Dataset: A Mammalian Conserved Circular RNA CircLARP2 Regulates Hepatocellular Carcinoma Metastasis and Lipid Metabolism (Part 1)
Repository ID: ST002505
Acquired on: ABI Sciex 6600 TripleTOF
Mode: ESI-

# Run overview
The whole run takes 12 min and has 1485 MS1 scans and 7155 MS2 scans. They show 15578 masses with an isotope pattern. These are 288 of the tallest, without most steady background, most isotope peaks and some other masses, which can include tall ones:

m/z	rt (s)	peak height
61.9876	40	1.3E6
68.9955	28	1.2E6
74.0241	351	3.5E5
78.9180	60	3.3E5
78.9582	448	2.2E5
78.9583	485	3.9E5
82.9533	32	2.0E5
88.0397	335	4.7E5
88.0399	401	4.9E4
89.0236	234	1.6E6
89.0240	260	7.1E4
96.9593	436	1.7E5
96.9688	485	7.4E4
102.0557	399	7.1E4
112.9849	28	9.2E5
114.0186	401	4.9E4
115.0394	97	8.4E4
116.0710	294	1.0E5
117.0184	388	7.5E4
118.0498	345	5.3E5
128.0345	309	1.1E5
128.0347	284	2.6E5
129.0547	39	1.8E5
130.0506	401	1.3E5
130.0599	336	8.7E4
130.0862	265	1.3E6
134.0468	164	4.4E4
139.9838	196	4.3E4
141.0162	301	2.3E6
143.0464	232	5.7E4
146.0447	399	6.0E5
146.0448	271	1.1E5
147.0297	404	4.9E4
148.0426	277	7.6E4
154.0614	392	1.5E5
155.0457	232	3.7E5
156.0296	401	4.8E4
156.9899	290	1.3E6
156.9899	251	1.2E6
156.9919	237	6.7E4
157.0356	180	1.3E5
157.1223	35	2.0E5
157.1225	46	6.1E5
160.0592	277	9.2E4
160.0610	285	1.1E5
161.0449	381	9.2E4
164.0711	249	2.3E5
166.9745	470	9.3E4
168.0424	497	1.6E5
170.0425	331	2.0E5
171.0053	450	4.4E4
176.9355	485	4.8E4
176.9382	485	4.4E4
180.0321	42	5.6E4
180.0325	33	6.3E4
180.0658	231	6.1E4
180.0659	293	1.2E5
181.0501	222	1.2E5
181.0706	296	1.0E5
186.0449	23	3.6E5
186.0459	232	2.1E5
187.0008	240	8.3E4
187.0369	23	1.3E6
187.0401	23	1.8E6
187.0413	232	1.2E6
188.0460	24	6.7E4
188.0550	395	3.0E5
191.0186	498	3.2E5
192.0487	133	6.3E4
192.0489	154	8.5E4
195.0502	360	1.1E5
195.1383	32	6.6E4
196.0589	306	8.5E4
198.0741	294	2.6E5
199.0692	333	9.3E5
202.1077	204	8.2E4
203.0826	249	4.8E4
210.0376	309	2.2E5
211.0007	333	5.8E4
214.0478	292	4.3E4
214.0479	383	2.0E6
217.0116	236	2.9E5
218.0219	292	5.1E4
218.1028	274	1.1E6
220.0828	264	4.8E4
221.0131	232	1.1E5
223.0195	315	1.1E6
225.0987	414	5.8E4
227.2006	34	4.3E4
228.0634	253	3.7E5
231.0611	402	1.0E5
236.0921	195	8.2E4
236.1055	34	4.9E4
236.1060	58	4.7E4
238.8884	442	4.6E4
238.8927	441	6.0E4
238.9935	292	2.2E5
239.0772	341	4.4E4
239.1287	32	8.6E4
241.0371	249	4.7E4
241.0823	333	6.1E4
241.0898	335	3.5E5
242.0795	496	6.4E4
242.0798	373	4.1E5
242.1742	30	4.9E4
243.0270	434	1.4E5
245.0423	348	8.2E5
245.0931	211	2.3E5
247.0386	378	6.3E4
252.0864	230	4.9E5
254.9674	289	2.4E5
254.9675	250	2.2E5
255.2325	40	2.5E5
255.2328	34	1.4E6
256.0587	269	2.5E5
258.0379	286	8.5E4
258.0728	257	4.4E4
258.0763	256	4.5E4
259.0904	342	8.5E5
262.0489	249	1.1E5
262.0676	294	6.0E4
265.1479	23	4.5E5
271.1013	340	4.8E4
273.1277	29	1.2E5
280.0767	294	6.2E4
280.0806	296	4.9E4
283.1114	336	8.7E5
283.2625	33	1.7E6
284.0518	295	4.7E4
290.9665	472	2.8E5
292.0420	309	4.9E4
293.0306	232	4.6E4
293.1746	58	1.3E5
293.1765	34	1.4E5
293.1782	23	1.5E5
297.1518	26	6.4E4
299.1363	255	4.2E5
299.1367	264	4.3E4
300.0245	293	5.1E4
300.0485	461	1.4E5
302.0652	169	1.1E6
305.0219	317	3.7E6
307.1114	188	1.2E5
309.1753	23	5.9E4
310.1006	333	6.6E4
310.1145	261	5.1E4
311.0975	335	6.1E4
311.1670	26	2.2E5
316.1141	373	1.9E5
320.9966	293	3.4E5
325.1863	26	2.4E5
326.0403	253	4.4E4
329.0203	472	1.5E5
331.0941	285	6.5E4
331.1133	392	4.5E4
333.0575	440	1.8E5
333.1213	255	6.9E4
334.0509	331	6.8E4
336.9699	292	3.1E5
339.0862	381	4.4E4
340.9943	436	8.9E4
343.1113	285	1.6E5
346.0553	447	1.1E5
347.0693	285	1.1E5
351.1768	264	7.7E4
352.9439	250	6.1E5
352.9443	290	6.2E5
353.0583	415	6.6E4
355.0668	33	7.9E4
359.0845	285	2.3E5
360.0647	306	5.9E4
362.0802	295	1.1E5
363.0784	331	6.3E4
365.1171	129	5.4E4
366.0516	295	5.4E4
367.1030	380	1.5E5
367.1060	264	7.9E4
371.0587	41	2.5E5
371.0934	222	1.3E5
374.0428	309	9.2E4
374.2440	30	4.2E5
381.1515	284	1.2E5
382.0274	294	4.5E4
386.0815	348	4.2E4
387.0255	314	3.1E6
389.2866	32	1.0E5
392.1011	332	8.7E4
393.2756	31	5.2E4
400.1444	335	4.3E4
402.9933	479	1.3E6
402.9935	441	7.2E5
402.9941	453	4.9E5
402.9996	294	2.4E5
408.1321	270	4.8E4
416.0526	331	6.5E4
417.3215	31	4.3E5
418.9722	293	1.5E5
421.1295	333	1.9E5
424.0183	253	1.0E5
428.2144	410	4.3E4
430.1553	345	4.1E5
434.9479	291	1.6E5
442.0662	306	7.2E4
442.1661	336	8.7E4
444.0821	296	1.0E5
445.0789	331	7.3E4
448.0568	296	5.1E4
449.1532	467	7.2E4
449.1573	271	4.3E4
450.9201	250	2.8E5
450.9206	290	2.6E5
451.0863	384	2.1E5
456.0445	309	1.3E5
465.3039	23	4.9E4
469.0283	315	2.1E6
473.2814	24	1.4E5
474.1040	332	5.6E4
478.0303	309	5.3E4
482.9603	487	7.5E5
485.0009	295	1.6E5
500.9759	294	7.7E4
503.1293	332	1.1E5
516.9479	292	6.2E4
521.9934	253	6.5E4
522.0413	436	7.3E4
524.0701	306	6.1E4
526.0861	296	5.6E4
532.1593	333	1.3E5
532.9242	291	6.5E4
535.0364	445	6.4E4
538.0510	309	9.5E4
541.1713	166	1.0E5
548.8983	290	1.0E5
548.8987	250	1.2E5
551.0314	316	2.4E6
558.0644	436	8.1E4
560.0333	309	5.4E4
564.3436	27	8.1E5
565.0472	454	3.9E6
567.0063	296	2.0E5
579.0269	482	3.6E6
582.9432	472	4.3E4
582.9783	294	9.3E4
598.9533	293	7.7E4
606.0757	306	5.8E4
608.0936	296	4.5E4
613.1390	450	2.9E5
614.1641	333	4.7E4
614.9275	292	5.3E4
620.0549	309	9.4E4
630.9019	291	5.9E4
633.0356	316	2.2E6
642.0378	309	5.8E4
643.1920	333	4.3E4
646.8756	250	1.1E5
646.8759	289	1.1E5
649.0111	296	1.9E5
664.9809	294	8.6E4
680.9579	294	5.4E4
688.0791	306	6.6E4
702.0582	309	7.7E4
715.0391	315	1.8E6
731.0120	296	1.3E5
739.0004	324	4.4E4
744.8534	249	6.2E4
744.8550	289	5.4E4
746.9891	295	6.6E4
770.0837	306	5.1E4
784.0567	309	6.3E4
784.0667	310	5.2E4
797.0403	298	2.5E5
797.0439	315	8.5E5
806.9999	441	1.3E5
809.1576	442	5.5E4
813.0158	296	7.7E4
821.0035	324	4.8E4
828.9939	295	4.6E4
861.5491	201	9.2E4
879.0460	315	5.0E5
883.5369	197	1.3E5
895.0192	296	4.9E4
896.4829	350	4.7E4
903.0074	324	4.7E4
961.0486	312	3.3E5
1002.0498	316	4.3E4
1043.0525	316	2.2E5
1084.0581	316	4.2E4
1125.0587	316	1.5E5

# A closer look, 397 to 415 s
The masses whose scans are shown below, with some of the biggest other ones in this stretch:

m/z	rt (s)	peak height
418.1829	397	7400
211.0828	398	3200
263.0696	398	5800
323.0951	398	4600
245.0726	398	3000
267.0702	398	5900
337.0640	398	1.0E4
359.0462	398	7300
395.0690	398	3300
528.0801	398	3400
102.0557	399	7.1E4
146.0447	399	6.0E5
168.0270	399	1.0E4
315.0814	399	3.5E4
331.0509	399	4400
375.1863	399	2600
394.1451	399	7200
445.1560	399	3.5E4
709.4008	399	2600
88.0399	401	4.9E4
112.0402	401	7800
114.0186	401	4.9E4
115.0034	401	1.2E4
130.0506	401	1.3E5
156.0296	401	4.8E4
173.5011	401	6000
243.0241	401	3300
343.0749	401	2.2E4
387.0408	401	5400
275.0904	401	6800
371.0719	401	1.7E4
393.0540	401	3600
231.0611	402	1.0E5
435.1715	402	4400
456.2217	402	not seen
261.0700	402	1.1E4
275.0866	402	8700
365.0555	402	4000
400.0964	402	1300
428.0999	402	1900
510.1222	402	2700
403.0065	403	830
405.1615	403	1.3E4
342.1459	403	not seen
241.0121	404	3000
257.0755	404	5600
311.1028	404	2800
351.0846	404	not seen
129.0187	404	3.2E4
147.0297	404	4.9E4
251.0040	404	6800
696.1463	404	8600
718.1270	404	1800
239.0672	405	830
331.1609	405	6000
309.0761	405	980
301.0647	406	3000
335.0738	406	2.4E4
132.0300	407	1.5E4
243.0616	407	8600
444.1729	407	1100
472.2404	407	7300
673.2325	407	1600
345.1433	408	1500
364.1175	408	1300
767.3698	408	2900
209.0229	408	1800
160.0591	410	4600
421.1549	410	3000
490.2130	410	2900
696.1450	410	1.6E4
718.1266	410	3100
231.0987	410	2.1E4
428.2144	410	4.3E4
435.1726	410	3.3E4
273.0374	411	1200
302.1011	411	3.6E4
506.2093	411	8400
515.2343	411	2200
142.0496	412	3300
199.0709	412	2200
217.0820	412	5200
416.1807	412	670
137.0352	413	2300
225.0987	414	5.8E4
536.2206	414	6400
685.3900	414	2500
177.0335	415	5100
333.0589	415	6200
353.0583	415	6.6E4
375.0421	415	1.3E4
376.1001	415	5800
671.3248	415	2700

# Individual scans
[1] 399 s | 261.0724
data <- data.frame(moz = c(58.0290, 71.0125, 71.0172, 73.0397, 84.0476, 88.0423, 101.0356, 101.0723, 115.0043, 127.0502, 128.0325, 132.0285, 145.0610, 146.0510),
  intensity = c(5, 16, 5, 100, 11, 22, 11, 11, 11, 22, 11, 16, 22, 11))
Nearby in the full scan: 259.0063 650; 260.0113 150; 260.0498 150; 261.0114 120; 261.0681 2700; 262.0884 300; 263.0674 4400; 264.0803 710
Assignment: C9H13N2O7-; most likely C9H14N2O7 as [M-H]-. No structure assigned. Confidence 0.96. Likely class: Carboxylic acids and derivatives.
Annotated peaks: 145.0610: C5H9N2O3- | 127.0502: C5H7N2O2- | 115.0043: C4H3O4- | 101.0723: C4H9N2O- | 101.0356: C3H5N2O2- | 73.0397: C2H5N2O- | 58.0290: C2H4NO-

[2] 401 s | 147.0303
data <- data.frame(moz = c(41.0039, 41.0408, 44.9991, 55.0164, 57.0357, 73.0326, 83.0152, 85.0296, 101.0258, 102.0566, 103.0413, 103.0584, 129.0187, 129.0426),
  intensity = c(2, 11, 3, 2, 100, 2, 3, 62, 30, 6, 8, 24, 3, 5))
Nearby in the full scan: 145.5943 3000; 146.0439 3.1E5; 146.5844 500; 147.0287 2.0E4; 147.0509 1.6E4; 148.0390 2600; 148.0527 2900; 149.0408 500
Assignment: C5H8O5, seen as [M-H]-. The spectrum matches 2-Hydroxyglutaric acid, O=C(O)C(O)CCC(=O)O (MSI level 2). The isomer 3-Hydroxyglutaric acid (O=C(O)CC(O)CC(=O)O) fits about as well. Belongs to Hydroxy acids and derivatives.
Annotated peaks: 129.0187: C5H5O4- (H2O lost) | 85.0296: C4H5O2- (CH2O3 lost) | 44.9991: CHO2-

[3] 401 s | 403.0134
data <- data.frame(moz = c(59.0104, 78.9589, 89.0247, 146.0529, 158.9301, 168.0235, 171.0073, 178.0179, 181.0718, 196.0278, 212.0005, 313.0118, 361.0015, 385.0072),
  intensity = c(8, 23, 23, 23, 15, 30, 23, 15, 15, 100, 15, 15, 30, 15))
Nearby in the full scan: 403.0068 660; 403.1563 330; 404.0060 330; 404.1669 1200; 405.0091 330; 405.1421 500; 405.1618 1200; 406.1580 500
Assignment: Precursor loses C2H2O to 361.0015. Fragments with one fitting formula: 89.0247 C3H5O3-. Commonly read as 89.0247 (lactate), though other structures fit.

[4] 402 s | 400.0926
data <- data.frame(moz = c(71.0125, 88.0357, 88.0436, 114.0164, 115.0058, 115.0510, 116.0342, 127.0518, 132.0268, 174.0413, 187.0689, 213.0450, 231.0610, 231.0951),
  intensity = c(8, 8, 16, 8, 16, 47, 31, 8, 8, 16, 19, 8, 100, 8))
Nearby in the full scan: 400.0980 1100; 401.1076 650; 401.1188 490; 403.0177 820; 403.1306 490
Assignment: Fragments with one fitting formula: 116.0342 C4H6NO3-, 115.0510 C4H7N2O2-.

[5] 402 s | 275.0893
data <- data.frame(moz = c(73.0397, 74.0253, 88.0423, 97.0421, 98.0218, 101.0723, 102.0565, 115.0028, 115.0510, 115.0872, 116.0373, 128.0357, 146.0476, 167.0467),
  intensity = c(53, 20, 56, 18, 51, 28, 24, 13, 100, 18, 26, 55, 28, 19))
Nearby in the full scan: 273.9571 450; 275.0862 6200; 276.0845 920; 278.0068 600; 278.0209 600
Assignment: Composition C10H15N2O7-; not identified further. Confidence 1.00. Likely class: Carboxylic acids and derivatives.
Annotated peaks: 167.0467: C7H7N2O3- | 146.0476: C8H6N2O-• | 128.0357: C5H6NO3- | 116.0373: C7H4N2-• | 115.0872: C5H11N2O- | 115.0510: C4H7N2O2- | 115.0028: C4H3O4- | 102.0565: C4H8NO2- | 101.0723: C4H9N2O- | 74.0253: C2H4NO2- | 73.0397: C2H5N2O-

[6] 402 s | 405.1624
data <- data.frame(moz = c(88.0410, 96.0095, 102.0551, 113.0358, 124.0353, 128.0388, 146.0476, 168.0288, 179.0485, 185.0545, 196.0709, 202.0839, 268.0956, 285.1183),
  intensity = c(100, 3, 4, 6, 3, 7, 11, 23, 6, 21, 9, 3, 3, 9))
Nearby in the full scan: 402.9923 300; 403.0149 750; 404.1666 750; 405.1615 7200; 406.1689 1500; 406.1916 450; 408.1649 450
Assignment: C15H25N4O9-; most likely C15H26N4O9 as [M-H]-. No structure assigned. Confidence 0.98.
Possible structures for C15H26N4O9 [M-H]- (probability): CC(=O)NC1C(NC(=O)CC(N)C(=O)NC(C)C(=O)O)OC(CO)C(O)C1O (in silico), p=0.16 | not listed, p=0.84
Annotated peaks: 146.0476: C8H6N2O-• | 113.0358: C4H5N2O2- | 88.0410: C3H6NO2-

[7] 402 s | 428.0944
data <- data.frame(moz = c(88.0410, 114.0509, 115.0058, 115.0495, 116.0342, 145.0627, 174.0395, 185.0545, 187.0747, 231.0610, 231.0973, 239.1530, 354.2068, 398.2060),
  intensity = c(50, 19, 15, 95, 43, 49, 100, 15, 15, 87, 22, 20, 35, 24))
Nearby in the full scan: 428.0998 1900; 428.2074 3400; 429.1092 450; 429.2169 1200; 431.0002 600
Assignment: Fragments with one fitting formula: 116.0342 C4H6NO3-, 88.0410 C3H6NO2-.

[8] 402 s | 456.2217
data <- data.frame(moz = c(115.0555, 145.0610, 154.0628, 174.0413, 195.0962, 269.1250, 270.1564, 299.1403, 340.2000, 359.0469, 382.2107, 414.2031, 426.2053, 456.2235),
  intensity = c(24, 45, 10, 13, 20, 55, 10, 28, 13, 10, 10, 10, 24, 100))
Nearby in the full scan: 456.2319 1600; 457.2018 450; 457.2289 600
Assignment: Fragments with one fitting formula: 145.0610 C5H9N2O3-, 115.0555 C9H7-.

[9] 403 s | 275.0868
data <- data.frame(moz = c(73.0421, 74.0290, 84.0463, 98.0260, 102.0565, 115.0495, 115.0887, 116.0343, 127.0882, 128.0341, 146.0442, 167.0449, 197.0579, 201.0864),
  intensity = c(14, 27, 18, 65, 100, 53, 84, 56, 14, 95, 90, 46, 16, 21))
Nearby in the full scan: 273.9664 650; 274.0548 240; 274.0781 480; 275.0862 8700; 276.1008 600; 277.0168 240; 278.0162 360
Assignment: Precursor loses C2H2O3 to 201.0864, C5H7NO3 to 146.0442. Fragments with one fitting formula: 116.0343 C4H6NO3-, 102.0565 C4H8NO2-, 84.0463 C4H6NO-.

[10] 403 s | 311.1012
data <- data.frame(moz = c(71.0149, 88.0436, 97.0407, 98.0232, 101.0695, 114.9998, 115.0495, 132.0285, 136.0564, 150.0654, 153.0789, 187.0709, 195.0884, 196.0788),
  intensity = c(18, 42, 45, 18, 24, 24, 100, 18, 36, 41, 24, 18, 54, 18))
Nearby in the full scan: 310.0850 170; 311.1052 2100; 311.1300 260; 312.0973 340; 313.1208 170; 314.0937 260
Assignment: Fragments with one fitting formula: 97.0407 C4H5N2O-.

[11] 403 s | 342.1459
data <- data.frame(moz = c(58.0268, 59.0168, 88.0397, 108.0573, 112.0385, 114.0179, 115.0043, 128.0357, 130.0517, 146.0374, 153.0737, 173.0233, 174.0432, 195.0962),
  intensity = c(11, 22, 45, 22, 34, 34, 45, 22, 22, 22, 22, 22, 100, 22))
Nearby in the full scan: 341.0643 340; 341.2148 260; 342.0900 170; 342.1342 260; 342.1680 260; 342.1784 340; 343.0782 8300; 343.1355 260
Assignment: Ion formula probably C18H20N3O4-. Confidence 0.63.
Annotated peaks: 174.0432: C9H6N2O2-• | 146.0374: C9H6O2-• | 130.0517: C5H8NO3- | 128.0357: C5H6NO3- | 115.0043: C4H3O4- | 108.0573: C5H6N3- | 88.0397: C3H6NO2-

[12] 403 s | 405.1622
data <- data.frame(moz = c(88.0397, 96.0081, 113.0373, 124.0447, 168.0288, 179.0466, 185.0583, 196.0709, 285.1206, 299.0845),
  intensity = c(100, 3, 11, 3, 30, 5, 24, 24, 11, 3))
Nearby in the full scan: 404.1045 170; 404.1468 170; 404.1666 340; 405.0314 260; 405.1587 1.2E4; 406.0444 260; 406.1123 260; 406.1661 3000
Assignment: C15H25N4O9-; most likely C15H26N4O9 as [M-H]-. No structure assigned. Confidence 0.99.
Possible structures for C15H26N4O9 [M-H]- (probability): CC(=O)NC1C(NC(=O)CC(N)C(=O)NC(C)C(=O)O)OC(CO)C(O)C1O (in silico), p=0.16 | not listed, p=0.84
Annotated peaks: 285.1206: C11H17N4O5- | 185.0583: C10H7N3O-• | 179.0466: C8H7N2O3- | 88.0397: C3H6NO2-

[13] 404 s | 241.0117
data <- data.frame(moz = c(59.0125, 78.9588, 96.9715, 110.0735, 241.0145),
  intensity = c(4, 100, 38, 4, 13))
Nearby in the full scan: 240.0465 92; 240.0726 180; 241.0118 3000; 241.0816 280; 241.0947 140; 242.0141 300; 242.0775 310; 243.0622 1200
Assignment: C6H10O8P-; most likely C6H11O8P as [M-H]-. No structure assigned. This scan alone may not settle the call. Confidence 0.91.
Possible structures for C6H11O8P [M-H]- (probability): Inositol cyclic phosphate, O=P1(O)OC2C(O)C(O)C(O)C(O)C2O1, p=0.37 | O=C1COP(=O)(O)OCC(O)C(O)C1O, p=0.04 | O=P1(O)OC2OC(C(O)CO)C(O)C2O1, p=0.03 | not listed, p=0.56
Annotated peaks: 78.9588: O3P-

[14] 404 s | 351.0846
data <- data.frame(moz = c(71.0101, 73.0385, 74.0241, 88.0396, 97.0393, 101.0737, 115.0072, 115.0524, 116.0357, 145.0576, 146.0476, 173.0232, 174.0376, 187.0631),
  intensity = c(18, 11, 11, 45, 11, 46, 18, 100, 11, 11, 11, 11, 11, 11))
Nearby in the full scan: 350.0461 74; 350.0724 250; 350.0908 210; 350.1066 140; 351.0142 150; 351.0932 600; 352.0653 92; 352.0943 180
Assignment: Fragments with one fitting formula: 116.0357 C4H6NO3-, 88.0396 C3H6NO2-, 74.0241 C2H4NO2-.

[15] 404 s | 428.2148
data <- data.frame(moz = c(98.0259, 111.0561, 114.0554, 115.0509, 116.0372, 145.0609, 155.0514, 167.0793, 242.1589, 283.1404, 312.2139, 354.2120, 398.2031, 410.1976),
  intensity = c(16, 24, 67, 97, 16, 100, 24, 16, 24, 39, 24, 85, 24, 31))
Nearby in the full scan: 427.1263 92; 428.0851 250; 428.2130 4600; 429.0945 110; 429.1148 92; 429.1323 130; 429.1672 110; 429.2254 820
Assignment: Precursor loses CH2O to 398.2031. Fragments with one fitting formula: 145.0609 C5H9N2O3-, 115.0509 C4H7N2O2-, 114.0554 C5H8NO2-, 111.0561 C5H7N2O-.

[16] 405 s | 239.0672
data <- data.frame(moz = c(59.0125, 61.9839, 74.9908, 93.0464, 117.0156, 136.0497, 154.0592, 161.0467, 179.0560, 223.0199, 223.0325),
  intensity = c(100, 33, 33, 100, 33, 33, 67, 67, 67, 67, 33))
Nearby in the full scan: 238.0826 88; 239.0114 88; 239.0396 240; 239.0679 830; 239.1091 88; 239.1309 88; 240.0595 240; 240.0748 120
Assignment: Composition C10H11N2O5-; not identified further. This ion alone may not settle the call.

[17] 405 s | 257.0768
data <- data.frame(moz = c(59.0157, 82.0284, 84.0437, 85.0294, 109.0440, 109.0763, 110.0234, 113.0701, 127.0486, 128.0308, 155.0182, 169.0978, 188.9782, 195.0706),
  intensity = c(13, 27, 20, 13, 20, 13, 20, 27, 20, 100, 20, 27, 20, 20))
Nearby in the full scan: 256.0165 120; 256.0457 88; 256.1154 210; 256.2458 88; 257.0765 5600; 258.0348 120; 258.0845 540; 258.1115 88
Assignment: Ion formula probably C10H13N2O6-. Much of the strong signal is not assigned to this ion.

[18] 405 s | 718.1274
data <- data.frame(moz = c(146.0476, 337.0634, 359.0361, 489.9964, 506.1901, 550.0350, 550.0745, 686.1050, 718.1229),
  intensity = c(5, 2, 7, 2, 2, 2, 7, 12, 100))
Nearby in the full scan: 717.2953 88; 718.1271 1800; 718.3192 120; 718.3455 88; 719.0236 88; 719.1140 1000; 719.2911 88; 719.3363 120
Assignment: Unknown.

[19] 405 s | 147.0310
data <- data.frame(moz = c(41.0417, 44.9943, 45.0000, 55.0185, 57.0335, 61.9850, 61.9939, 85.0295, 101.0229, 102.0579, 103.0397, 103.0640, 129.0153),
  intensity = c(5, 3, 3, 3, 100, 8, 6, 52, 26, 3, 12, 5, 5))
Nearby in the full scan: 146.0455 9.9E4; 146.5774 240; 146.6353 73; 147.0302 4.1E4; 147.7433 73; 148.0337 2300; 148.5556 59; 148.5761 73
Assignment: Fragments with one fitting formula: 103.0397 C4H7O3-, 85.0295 C4H5O2-, 57.0335 C3H5O-.

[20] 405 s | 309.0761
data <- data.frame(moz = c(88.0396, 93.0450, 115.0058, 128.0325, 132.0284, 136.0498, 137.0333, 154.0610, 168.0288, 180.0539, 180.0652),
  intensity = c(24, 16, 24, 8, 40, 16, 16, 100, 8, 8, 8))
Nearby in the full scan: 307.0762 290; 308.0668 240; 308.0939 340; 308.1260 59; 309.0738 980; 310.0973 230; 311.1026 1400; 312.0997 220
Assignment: Fragments with one fitting formula: 93.0450 C5H5N2-, 88.0396 C3H6NO2-. Tentative formulas, best first: C9H12F3N6OS-, score 0.14.

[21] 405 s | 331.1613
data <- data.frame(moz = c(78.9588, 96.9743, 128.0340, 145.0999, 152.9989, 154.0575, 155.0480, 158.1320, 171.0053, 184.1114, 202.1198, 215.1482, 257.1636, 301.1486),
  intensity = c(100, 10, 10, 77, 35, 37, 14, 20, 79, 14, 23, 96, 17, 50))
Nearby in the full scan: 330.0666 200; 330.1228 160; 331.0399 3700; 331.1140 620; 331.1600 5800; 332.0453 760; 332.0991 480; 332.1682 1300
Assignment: C13H23N4O6-; most likely C13H24N4O6 as [M-H]-. No structure assigned.

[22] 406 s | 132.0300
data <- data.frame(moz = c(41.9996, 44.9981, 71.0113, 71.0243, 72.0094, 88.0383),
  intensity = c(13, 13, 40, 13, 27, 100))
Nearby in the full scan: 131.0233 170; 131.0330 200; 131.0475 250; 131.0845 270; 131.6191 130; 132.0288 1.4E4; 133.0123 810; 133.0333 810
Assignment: Composition C4H6NO4-; not identified further. This scan alone may not settle the call.

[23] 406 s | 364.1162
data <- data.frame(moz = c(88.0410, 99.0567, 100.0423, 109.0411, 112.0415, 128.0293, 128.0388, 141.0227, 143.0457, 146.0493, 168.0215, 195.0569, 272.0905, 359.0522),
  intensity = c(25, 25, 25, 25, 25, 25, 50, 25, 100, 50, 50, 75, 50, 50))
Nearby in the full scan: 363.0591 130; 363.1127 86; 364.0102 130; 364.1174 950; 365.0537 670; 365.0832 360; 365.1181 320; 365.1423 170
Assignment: Fragments with one fitting formula: 143.0457 C5H7N2O3-, 99.0567 C4H7N2O-, 88.0410 C3H6NO2-.

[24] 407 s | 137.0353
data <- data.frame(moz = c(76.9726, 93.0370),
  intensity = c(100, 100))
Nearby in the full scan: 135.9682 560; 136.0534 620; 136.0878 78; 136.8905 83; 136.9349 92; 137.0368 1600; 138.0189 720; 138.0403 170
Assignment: Composition C6H5N2O2-; not identified further. This scan alone may not settle the call. Much of the strong signal is not assigned to this ion.

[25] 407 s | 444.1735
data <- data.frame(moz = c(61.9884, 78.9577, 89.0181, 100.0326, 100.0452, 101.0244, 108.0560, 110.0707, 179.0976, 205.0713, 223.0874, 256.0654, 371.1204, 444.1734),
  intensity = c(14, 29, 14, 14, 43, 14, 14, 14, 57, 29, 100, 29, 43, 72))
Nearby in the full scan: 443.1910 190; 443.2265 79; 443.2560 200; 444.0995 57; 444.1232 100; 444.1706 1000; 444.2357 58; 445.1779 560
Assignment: Fragments with one fitting formula: 108.0560 C5H6N3-, 101.0244 C4H5O3-.

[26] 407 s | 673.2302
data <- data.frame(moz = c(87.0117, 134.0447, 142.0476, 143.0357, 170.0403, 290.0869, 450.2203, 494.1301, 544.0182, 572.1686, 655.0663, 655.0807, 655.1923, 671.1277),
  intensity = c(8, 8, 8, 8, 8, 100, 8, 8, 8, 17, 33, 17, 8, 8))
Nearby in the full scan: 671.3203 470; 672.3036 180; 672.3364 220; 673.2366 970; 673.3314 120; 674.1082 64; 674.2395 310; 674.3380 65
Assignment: C25H41N2O19-; most likely C25H42N2O19 as [M-H]-. No structure assigned. Confidence 0.79. Likely class: Organooxygen compounds.
Possible structures for C25H42N2O19 [M-H]- (probability): Adgggg, CC(=O)NC1C(O)CC(OC2C(O)C(CO)OC(OC3C(O)C(CO)OC(O)C3NC(C)=O)C2O)(C(=O)O)OC1C(O)C(O)CO, p=0.21 | 3'-SLN, CC(=O)NC1C(O)OC(CO)C(OC2OC(CO)C(O)C(OC3(C(=O)O)CC(O)C(NC(C)=O)C(C(O)C(O)CO)O3)C2O)C1O, p=0.06 | CC(=O)NC1C(O)OC(CO)C(OC2OC(COC3(C(=O)O)CC(O)C(N)C(C(O)C(O)COC(C)=O)O3)C(O)C(O)C2O)C1O, p=0.06 | CC(=O)NC1C(O)CC(O)(C(=O)O)OC1C(O)C(CO)OC1C(O)C(CO)OC(OC2C(O)C(CO)OC(O)C2NC(C)=O)C1O, p=0.05 | CC(=O)NC1C(O)OC(CO)C(O)C1OC1OC(CO)C(O)C(OC2(C(=O)O)CC(O)C(N)C(C(O)C(O)COC(C)=O)O2)C1O, p=0.04 | not listed, p=0.58
Annotated peaks: 572.1686: C20H32N2O17-• | 494.1301: C22H24NO12- | 450.2203: C16H36NO13- | 290.0869: C11H16NO8- | 143.0357: C6H7O4- | 134.0447: C4H8NO4-

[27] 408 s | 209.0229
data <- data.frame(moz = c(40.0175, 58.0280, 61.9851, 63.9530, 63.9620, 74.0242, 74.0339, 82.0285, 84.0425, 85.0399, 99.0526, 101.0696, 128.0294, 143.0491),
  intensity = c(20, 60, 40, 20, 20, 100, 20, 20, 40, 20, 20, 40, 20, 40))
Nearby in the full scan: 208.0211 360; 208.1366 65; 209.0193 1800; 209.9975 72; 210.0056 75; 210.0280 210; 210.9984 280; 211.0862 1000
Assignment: Fragments with one fitting formula: 85.0399 C3H5N2O-, 74.0242 C2H4NO2-. Commonly read as 74.0242 (glycinate), though other structures fit.

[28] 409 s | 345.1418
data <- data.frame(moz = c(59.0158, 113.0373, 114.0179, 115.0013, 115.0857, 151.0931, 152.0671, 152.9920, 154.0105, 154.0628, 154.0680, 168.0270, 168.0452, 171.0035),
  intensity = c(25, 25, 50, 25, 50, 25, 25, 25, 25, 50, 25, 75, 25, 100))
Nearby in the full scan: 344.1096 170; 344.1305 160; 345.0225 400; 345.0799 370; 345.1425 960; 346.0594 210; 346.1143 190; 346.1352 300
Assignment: Ion formula probably C13H21N4O7-. This ion alone may not settle the call. Confidence 0.65. The spectrum may be mixed.
Annotated peaks: 171.0035: C5H3N2O5- | 168.0452: C11H6NO- | 154.0628: C6H8N3O2- | 152.0671: C3H10N3O4-

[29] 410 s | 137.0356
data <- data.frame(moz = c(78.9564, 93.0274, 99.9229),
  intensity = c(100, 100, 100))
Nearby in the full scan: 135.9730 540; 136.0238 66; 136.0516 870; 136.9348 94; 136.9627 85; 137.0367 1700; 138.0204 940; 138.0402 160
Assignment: Composition C6H5N2O2-; not identified further. Possibly formed in the source. Much of the strong signal is not assigned to this ion.

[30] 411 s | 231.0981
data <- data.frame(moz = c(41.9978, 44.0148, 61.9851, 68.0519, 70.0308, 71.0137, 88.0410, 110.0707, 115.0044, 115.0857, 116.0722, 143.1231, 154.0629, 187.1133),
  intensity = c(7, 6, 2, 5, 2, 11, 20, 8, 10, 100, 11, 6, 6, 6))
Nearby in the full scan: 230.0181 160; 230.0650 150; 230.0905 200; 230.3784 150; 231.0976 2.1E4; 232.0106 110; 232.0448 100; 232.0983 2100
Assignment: Composition C9H15N2O5-; not identified further. This scan alone may not settle the call.

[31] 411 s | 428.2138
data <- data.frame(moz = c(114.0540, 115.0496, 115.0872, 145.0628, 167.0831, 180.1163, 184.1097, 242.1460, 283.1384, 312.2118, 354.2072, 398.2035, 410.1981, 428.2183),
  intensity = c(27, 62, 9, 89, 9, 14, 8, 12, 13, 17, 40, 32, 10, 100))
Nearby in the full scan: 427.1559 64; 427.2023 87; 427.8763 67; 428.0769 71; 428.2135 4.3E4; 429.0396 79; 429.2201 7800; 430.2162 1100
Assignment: Precursor loses CH2O to 398.2035. Fragments with one fitting formula: 115.0872 C5H11N2O-.

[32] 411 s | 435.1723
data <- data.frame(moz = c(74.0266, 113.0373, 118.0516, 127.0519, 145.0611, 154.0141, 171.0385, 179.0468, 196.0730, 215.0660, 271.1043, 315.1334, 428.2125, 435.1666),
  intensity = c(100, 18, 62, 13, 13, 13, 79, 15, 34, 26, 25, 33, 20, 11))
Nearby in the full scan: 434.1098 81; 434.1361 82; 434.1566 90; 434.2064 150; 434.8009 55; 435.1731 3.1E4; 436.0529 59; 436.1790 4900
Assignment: C16H27N4O10-; most likely C16H28N4O10 as [M-H]-. No structure assigned. Confidence 0.99.
Possible structures for C16H28N4O10 [M-H]- (probability): CC(=O)NC1C(NC(=O)CC(N)C(=O)NC(C(=O)O)C(C)O)OC(CO)C(O)C1O (in silico), p=0.11 | not listed, p=0.89
Annotated peaks: 315.1334: C14H21NO7-• | 215.0660: C8H11N2O5- | 196.0730: C8H10N3O3- | 179.0468: C8H7N2O3- | 154.0141: C6H4NO4- | 145.0611: C5H9N2O3- | 127.0519: C5H7N2O2- | 118.0516: C4H8NO3-

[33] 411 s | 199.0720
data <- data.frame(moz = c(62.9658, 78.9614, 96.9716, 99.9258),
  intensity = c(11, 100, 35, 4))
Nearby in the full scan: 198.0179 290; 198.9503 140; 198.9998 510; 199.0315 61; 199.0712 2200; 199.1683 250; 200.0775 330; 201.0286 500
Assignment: Ion formula probably C8H11N2O4-. Possibly formed in the source. Much of the strong signal is not assigned to this ion.

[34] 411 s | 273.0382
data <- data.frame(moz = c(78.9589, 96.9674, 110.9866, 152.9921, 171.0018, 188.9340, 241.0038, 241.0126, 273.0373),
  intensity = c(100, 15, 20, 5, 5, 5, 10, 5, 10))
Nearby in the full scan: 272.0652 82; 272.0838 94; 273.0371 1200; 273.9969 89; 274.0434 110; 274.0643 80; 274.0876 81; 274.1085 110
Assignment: C7H14O9P-; most likely C7H15O9P as [M-H]-. No structure assigned. This scan alone may not settle the call. Confidence 0.76.
Possible structures (probability): 1-deoxy-D-xylulose 5-phosphate, CC(=O)C(O)C(O)COP(=O)(O)O as [M+CH3COO]-, p=0.11 | COP(=O)(O)OCC(O)C(O)C(O)C(O)C=O as [M-H]-, p=0.03 | not listed, p=0.86
Annotated peaks: 273.0373: precursor | 241.0126: C6H10O8P- (CH4O lost) | 78.9589: O3P-

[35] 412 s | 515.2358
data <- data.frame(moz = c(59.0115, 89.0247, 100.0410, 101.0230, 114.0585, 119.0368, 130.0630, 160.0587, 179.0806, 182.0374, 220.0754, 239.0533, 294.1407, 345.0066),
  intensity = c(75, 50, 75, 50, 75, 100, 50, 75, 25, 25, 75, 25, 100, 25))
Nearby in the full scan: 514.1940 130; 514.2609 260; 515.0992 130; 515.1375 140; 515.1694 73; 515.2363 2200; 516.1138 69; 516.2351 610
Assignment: Fragments with one fitting formula: 100.0410 C4H6NO2-, 89.0247 C3H5O3-. Commonly read as 89.0247 (lactate), though other structures fit.

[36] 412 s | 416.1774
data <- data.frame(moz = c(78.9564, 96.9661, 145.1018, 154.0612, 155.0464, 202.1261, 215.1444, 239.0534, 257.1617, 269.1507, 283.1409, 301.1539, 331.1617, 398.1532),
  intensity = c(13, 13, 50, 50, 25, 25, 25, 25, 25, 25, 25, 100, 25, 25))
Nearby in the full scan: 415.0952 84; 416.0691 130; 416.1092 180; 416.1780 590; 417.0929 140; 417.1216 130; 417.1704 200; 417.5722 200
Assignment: Fragments with one fitting formula: 154.0612 C6H8N3O2-, 145.1018 C11H13-.

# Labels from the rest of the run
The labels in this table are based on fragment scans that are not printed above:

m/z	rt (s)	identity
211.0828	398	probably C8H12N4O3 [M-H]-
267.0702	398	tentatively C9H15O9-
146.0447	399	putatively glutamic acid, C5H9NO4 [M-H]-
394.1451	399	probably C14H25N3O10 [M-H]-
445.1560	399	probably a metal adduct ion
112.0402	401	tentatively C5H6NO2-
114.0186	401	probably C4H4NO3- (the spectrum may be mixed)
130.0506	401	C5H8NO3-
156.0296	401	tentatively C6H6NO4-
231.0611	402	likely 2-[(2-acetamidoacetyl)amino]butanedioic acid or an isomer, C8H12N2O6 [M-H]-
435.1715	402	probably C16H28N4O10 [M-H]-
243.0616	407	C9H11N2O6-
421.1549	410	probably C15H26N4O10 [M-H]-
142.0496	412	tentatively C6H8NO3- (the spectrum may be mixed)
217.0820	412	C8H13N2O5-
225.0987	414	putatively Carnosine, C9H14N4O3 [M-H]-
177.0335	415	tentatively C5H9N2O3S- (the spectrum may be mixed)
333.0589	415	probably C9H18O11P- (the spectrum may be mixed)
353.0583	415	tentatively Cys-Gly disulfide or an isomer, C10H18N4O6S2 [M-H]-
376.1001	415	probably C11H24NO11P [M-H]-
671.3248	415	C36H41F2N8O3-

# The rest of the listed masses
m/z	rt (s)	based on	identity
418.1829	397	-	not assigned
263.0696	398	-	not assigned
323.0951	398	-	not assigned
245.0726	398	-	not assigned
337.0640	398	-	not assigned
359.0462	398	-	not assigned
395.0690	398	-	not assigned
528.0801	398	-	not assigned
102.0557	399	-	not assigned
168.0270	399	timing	probably [M+Na-2H]- of the molecule that gives 146.0447 (putatively glutamic acid)
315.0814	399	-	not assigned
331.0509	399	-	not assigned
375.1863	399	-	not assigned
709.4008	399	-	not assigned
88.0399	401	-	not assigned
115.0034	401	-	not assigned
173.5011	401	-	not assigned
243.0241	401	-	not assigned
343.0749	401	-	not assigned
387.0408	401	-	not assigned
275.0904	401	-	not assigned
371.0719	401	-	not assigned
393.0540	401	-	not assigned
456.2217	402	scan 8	not assigned
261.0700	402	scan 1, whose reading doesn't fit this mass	not assigned
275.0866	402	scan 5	C10H15N2O7-
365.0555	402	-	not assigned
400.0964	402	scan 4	not assigned
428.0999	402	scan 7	not assigned
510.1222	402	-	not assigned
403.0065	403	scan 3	not assigned
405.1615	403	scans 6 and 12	probably C15H26N4O9 [M-H]-
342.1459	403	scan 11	tentatively C18H20N3O4- (not in the survey scan, so doubtful)
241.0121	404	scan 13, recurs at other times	probably C6H11O8P [M-H]- (perhaps background, or a peak's tail)
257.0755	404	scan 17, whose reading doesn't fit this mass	not assigned
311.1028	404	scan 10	not assigned
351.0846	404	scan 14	not assigned
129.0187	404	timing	probably [M-H-H2O]- of the molecule that gives 147.0297 (putatively 2-Hydroxyglutaric acid or an isomer)
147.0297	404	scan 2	putatively 2-Hydroxyglutaric acid or an isomer, C5H8O5 [M-H]-
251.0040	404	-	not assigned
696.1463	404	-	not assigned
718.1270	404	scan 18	not assigned
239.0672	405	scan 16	probably C10H11N2O5-
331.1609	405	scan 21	probably C13H24N4O6 [M-H]-
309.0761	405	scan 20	not assigned
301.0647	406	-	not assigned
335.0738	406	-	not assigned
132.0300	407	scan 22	probably C4H6NO4-
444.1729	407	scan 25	not assigned
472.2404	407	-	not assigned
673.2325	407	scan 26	probably C25H42N2O19 [M-H]-
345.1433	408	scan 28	tentatively C13H21N4O7- (the spectrum may be mixed)
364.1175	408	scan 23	not assigned
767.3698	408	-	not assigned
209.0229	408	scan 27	not assigned
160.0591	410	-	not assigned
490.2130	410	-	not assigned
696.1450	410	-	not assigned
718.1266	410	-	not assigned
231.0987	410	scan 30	probably C9H15N2O5-
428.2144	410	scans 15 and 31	not assigned
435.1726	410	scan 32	probably C16H28N4O10 [M-H]-
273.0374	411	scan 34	probably C7H15O9P [M-H]-
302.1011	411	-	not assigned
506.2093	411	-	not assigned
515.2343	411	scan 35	not assigned
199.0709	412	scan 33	tentatively C8H11N2O4- (the spectrum may be mixed)
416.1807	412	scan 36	not assigned
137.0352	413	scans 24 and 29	probably C6H5N2O2- (the spectrum may be mixed)
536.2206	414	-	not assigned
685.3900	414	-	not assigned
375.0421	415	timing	probably [M+Na-2H]- of the molecule that gives 353.0583 (tentatively Cys-Gly disulfide or an isomer)

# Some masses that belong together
- At 399 s, 2 masses probably come from one molecule, putatively glutamic acid (C5H9NO4): 146.0447 [M-H]- and 168.0270 [M+Na-2H]-.
- At 404 s, 2 masses probably come from one molecule, putatively 2-Hydroxyglutaric acid or an isomer (C5H8O5): 147.0297 [M-H]- and 129.0187 [M-H-H2O]-.
- At 415 s, 2 masses probably come from one molecule, tentatively Cys-Gly disulfide or an isomer (C10H18N4O6S2): 353.0583 [M-H]- and 375.0421 [M+Na-2H]-.